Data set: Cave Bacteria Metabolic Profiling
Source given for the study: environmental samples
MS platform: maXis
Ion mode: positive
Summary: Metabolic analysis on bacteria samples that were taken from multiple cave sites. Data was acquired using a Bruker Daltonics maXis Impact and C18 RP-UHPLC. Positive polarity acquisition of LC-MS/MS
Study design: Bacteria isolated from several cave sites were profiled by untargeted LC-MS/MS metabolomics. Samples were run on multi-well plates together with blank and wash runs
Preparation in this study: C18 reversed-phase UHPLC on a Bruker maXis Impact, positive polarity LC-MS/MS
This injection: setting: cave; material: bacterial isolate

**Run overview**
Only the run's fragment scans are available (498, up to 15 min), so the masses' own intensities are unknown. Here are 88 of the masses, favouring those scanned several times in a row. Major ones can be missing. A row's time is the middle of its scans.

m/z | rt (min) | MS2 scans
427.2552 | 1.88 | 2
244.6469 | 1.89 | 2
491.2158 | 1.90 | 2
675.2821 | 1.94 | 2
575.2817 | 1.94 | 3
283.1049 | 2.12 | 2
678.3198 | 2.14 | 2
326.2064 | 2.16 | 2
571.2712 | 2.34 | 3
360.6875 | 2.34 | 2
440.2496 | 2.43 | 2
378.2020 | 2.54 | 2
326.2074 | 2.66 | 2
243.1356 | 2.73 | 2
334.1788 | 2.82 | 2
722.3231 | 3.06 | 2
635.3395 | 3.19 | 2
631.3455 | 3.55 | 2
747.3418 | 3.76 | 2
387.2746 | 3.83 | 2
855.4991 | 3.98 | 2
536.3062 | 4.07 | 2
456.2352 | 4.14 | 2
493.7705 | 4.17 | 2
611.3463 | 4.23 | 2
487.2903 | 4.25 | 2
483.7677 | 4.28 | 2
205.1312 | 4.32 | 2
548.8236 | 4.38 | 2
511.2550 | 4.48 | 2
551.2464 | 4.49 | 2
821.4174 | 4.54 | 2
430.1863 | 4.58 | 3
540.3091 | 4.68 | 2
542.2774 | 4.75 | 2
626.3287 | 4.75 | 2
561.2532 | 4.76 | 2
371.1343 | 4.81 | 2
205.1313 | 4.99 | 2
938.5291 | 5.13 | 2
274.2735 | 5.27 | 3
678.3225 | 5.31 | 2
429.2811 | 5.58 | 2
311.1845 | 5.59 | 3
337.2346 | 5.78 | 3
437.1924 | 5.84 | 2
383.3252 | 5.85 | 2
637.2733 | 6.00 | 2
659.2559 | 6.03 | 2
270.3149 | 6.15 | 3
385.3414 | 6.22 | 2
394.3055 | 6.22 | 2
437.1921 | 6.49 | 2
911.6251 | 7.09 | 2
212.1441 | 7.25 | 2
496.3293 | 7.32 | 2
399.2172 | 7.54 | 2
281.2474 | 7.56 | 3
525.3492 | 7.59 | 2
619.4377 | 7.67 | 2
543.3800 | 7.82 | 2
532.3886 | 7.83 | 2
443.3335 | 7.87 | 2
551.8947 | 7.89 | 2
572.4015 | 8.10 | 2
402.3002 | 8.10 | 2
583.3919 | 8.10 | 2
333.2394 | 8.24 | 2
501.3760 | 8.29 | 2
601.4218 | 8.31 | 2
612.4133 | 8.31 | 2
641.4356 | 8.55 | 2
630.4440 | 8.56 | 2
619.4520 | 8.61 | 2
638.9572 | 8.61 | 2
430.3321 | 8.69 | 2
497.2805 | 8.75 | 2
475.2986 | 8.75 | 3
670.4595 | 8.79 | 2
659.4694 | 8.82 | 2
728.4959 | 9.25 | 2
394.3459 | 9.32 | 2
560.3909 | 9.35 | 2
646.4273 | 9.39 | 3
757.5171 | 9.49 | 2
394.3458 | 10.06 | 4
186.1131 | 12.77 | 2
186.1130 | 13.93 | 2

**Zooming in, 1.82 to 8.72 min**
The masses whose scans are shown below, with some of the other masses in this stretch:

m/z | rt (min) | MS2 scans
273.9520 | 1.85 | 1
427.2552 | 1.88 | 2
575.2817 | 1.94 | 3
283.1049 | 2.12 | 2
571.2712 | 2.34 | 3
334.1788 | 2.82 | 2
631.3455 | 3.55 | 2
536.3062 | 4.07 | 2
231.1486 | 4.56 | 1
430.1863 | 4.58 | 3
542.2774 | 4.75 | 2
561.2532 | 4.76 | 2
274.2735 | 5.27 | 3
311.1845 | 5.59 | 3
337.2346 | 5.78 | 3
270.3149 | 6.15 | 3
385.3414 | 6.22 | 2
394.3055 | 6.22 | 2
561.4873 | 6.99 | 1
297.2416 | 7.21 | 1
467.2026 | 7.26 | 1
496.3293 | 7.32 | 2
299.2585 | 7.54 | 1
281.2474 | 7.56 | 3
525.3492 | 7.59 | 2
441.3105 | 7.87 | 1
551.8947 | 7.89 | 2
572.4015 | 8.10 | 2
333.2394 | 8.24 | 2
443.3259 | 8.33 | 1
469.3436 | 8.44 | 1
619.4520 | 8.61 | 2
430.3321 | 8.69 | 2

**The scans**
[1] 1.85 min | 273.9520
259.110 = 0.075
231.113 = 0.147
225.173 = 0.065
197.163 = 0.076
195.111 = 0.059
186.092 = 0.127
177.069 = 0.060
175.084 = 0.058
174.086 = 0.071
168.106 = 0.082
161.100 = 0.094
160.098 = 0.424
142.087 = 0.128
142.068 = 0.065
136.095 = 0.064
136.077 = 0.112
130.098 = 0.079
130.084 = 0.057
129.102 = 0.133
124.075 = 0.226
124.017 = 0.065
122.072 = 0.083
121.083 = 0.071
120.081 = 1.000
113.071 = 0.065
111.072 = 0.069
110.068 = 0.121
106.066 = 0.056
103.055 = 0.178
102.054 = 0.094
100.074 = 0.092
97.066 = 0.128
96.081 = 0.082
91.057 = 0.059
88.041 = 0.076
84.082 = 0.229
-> No confident formula. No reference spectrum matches.

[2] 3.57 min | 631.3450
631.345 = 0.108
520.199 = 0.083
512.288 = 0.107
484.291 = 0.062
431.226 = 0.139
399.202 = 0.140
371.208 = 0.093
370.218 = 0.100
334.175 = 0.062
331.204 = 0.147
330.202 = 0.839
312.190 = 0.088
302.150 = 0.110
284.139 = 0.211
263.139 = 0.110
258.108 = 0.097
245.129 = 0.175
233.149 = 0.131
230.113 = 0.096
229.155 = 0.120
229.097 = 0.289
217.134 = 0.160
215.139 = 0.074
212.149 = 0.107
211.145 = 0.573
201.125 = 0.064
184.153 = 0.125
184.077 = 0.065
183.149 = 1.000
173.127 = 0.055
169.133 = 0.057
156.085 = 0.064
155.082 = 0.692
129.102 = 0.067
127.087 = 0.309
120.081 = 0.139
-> C31H47N6O8+; most likely C31H46N6O8 as [M+H]+. No structure assigned. A better scan would help confirm this.
Assigned peaks:
  120.081 C8H10N+
  127.087 C6H11N2O+
  129.102 C6H13N2O+
  155.082 C7H11N2O2+
  169.133 C9H17N2O+
  183.149 C10H19N2O+
  184.077 C12H10NO+
  201.125 C9H17N2O3+
  211.145 C11H19N2O2+
  215.139 C10H19N2O3+
  217.134 C13H17N2O+
  229.097 C13H13N2O2+
  229.155 C11H21N2O3+
  230.113 C9H16N3O4+
  245.129 C14H17N2O2+
  258.108 C10H16N3O5+
  263.139 C14H19N2O3+
  284.139 C16H18N3O2+
  302.150 C16H20N3O3+
  370.218 C14H32N3O8+
  512.288 C27H38N5O5+ loss of C4H9NO3
  631.345 precursor

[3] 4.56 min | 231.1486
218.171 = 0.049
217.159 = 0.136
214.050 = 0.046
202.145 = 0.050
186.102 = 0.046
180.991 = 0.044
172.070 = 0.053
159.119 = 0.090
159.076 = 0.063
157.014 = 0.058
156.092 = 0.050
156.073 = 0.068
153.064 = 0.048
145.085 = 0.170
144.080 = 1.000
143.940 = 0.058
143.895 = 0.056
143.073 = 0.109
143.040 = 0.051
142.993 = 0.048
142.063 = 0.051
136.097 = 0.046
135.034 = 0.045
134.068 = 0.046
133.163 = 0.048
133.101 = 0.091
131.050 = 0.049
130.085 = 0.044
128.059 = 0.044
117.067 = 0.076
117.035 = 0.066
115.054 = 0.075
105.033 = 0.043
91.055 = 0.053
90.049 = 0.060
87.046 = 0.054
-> C14H19N2O+; most likely C14H18N2O as [M+H]+. No structure assigned. Class: Indoles and derivatives.
Assigned peaks:
  91.055 C7H7+ loss of C7H12N2O
  105.033 C7H5O+ loss of C7H14N2
  115.054 C9H7+ loss of C5H12N2O
  117.035 C8H5O+ loss of C6H14N2
  131.050 C9H7O+ loss of C5H12N2
  133.101 C10H13+ loss of C4H6N2O
  144.080 C10H10N+ loss of C4H9NO
  159.119 C12H15+ loss of C2H4N2O
Candidates for C14H18N2O [M+H]+, with the chance of each:
  tryptamine-C4:0, CCCC(=O)NCCc1c[nH]c2ccccc12: 0.10
  something else: 0.90

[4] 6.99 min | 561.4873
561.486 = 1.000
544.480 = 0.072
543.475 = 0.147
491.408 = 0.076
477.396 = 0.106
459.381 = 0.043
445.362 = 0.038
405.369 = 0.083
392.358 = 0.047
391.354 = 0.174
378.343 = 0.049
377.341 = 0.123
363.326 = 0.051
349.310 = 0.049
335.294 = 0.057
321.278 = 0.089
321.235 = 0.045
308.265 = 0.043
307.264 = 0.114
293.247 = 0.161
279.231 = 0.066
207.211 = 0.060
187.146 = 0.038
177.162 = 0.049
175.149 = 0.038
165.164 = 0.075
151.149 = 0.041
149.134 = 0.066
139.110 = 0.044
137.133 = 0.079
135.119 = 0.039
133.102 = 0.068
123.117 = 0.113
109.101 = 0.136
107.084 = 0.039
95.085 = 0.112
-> Composition C36H65O4+; not identified further.
Assigned peaks:
  95.085 C7H11+
  107.084 C8H11+
  109.101 C8H13+
  123.117 C9H15+
  133.102 C10H13+
  135.119 C10H15+
  137.133 C10H17+
  139.110 C9H15O+
  149.134 C11H17+
  151.149 C11H19+
  165.164 C12H21+
  175.149 C13H19+
  177.162 C13H21+
  207.211 C15H27+
  279.231 C18H31O2+
  293.247 C19H33O2+
  307.264 C20H35O2+
  321.278 C21H37O2+
  335.294 C22H39O2+
  349.310 C23H41O2+
  363.326 C24H43O2+ loss of C12H22O2
  377.341 C25H45O2+ loss of C11H20O2
  391.354 C26H47O2+ loss of C10H18O2
  405.369 C27H49O2+ loss of C9H16O2
  459.381 C30H51O3+ loss of C6H14O
  477.396 C30H53O4+ loss of C6H12
  491.408 C31H55O4+ loss of C5H10
  543.475 C36H63O3+ loss of H2O
  561.486 precursor

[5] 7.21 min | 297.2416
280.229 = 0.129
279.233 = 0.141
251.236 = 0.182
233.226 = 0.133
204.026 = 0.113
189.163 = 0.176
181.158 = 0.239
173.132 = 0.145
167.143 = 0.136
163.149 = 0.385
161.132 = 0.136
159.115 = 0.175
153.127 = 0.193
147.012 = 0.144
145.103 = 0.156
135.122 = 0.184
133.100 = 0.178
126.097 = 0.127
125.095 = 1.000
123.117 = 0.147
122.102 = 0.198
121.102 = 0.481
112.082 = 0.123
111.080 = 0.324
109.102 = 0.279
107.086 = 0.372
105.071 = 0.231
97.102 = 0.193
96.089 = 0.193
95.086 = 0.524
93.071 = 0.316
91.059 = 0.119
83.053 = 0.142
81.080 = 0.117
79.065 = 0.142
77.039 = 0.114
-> Composition C18H33O3+; not identified further.
Assigned peaks:
  77.039 C6H5+
  93.071 C7H9+
  95.086 C7H11+
  97.102 C7H13+
  105.071 C8H9+
  107.086 C8H11+ loss of C10H22O3
  109.102 C8H13+ loss of C10H20O3
  111.080 C7H11O+ loss of C11H22O2
  121.102 C9H13+ loss of C9H20O3
  123.117 C9H15+ loss of C9H18O3
  125.095 C8H13O+ loss of C10H20O2
  133.100 C10H13+
  145.103 C11H13+
  153.127 C10H17O+ loss of C8H16O2
  159.115 C12H15+
  161.132 C12H17+
  163.149 C12H19+ loss of C6H14O3
  167.143 C11H19O+ loss of C7H14O2
  181.158 C12H21O+ loss of C6H12O2
  233.226 C17H29+ loss of CH2O2 + H2O
  251.236 C17H31O+ loss of CH2O2
  279.233 C18H31O2+ loss of H2O

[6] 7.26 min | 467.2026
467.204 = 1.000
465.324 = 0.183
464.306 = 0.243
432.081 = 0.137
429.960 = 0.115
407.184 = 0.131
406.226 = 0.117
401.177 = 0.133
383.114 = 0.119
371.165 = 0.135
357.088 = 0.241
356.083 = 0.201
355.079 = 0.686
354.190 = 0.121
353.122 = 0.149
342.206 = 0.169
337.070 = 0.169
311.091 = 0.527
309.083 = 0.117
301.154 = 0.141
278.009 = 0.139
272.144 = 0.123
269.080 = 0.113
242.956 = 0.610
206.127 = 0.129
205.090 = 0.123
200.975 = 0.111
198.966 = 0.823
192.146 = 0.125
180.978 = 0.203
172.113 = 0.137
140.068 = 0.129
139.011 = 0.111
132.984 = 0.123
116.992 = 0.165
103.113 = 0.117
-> Neutral losses: C2H4O2 to 407.184. By mass alone: 103.113 C6H15O+. No confident formula. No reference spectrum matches.

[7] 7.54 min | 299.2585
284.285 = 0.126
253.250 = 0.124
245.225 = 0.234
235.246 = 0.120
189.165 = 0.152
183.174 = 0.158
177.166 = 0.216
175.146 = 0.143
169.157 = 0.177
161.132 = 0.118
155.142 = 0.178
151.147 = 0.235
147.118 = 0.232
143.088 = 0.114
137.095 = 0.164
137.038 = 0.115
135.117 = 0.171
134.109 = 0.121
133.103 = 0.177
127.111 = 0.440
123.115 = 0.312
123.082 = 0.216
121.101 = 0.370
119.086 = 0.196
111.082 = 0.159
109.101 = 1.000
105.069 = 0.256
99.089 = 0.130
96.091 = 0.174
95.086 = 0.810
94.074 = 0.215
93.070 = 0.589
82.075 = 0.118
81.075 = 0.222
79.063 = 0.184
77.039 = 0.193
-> Best ion formula, uncertain: C18H35O3+.
Assigned peaks:
  77.039 C6H5+
  93.070 C7H9+
  95.086 C7H11+
  105.069 C8H9+
  109.101 C8H13+ loss of C10H22O3
  111.082 C7H11O+ loss of C11H24O2
  119.086 C9H11+
  121.101 C9H13+
  123.082 C8H11O+
  123.115 C9H15+ loss of C9H20O3
  127.111 C8H15O+ loss of C10H20O2
  133.103 C10H13+
  135.117 C10H15+
  137.095 C9H13O+
  147.118 C11H15+
  151.147 C11H19+ loss of C7H16O3
  155.142 C10H19O+ loss of C8H16O2
  161.132 C12H17+
  169.157 C11H21O+ loss of C7H14O2
  183.174 C12H23O+ loss of C6H12O2
  245.225 C18H29+ loss of 3 H2O

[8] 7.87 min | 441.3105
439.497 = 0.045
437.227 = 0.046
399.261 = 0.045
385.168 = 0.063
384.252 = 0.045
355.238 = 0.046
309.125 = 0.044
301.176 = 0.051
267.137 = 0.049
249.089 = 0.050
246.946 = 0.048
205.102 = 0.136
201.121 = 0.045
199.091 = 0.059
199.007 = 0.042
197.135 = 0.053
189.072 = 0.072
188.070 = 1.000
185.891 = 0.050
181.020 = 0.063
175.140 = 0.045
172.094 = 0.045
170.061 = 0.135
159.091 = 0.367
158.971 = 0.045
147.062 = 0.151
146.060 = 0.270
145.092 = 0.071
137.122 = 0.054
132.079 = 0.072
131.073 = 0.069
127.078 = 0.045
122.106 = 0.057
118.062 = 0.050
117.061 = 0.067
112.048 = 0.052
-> C27H41N2O3+; most likely C27H40N2O3 as [M+H]+. No structure assigned.
Assigned peaks:
  132.079 C9H10N+
  146.060 C9H8NO+
  159.091 C10H11N2+
  170.061 C11H8NO+
  188.070 C11H10NO2+
  201.121 C9H17N2O3+
  205.102 C16H13+
  267.137 C18H19O2+ loss of C9H22N2O
  301.176 C19H25O3+ loss of C8H16N2
  384.252 C24H34NO3+ loss of C3H7N
  399.261 C24H35N2O3+ loss of C3H6

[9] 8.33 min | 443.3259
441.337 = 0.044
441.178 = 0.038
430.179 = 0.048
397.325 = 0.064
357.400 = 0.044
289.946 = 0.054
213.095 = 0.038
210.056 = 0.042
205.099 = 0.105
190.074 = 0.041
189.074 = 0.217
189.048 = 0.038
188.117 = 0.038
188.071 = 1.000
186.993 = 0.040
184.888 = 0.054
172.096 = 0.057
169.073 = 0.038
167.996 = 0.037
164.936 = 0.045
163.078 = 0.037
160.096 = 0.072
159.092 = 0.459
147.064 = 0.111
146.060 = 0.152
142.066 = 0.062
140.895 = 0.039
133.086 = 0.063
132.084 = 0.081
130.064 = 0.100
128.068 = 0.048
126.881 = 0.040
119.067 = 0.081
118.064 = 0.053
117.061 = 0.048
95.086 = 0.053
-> C27H42N2O3, [M+H]+: C16:0 N-Acyl Tryptophan or an isomer (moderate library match). CCCCCCCCCCCCCCCC(=O)NC(Cc1c[nH]c2ccccc12)C(=O)O Chain isomers are possible.
Assigned peaks:
  118.064 C8H8N+
  130.064 C9H8N+
  142.066 C10H8N+
  146.060 C9H8NO+
  159.092 C10H11N2+
  188.071 C11H10NO2+
  397.325 C26H41N2O+ loss of CH2O2

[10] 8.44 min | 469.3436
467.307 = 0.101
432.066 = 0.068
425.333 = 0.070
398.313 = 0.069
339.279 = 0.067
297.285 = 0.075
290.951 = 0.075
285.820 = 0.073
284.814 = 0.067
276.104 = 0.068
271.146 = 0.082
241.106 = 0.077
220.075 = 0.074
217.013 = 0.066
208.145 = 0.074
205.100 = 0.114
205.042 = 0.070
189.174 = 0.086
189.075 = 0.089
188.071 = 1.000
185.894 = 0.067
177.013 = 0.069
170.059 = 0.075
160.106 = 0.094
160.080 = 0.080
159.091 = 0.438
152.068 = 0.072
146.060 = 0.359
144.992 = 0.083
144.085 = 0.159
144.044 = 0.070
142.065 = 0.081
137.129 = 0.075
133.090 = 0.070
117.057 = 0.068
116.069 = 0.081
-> Probably FA 18:1 amide of tryptophan, C29H44N2O3, as [M+H]+.
Assigned peaks:
  142.065 C10H8N+
  144.044 C9H6NO+
  146.060 C9H8NO+
  159.091 C10H11N2+
  170.059 C11H8NO+
  188.071 C11H10NO2+
  205.100 C16H13+
  220.075 C15H10NO+
  271.146 C16H19N2O2+ loss of C13H26O
  339.279 C23H35N2+ loss of C6H10O3

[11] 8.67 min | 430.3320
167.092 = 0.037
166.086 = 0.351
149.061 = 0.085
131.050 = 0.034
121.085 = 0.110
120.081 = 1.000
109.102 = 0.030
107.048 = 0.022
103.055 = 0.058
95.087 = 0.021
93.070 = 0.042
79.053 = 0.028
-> C27H44NO3+; most likely C27H43NO3 as [M+H]+. No structure assigned. Class: Carboxylic acids and derivatives.
Assigned peaks:
  93.070 C7H9+
  103.055 C8H7+
  120.081 C8H10N+
  149.061 C9H9O2+
  166.086 C9H12NO2+

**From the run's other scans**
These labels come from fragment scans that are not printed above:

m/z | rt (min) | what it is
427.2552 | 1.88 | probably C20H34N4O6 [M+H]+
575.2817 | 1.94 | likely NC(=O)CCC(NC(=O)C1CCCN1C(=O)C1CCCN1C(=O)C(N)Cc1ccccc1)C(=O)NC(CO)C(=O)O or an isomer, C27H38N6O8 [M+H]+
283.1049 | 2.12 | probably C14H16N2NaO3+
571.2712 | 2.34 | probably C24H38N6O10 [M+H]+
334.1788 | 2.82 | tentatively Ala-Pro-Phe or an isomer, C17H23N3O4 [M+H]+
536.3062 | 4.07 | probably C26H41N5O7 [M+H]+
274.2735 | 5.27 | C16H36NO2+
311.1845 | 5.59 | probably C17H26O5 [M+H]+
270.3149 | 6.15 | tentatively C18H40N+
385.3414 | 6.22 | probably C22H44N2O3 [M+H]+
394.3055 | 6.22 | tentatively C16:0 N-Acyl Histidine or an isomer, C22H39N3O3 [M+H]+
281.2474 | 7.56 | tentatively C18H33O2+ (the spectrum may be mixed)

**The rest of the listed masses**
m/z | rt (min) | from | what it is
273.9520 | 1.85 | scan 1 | unknown
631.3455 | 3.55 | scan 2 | probably C31H46N6O8 [M+H]+
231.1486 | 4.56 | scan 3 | probably C14H18N2O [M+H]+
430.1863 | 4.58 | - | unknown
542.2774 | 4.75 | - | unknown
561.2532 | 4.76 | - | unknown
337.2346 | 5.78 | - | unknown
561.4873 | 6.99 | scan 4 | C36H65O4+
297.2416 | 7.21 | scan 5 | C18H33O3+
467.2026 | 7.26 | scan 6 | unknown
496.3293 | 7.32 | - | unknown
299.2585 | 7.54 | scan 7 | tentatively C18H35O3+
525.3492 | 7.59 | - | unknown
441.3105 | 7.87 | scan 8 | probably C27H40N2O3 [M+H]+
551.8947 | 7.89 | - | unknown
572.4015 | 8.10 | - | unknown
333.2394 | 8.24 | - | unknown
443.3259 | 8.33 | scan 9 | tentatively C16:0 N-Acyl Tryptophan or an isomer, C27H42N2O3 [M+H]+
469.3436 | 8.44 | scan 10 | likely FA 18:1 amide of tryptophan, C29H44N2O3 [M+H]+
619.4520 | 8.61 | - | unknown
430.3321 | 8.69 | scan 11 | probably C27H43NO3 [M+H]+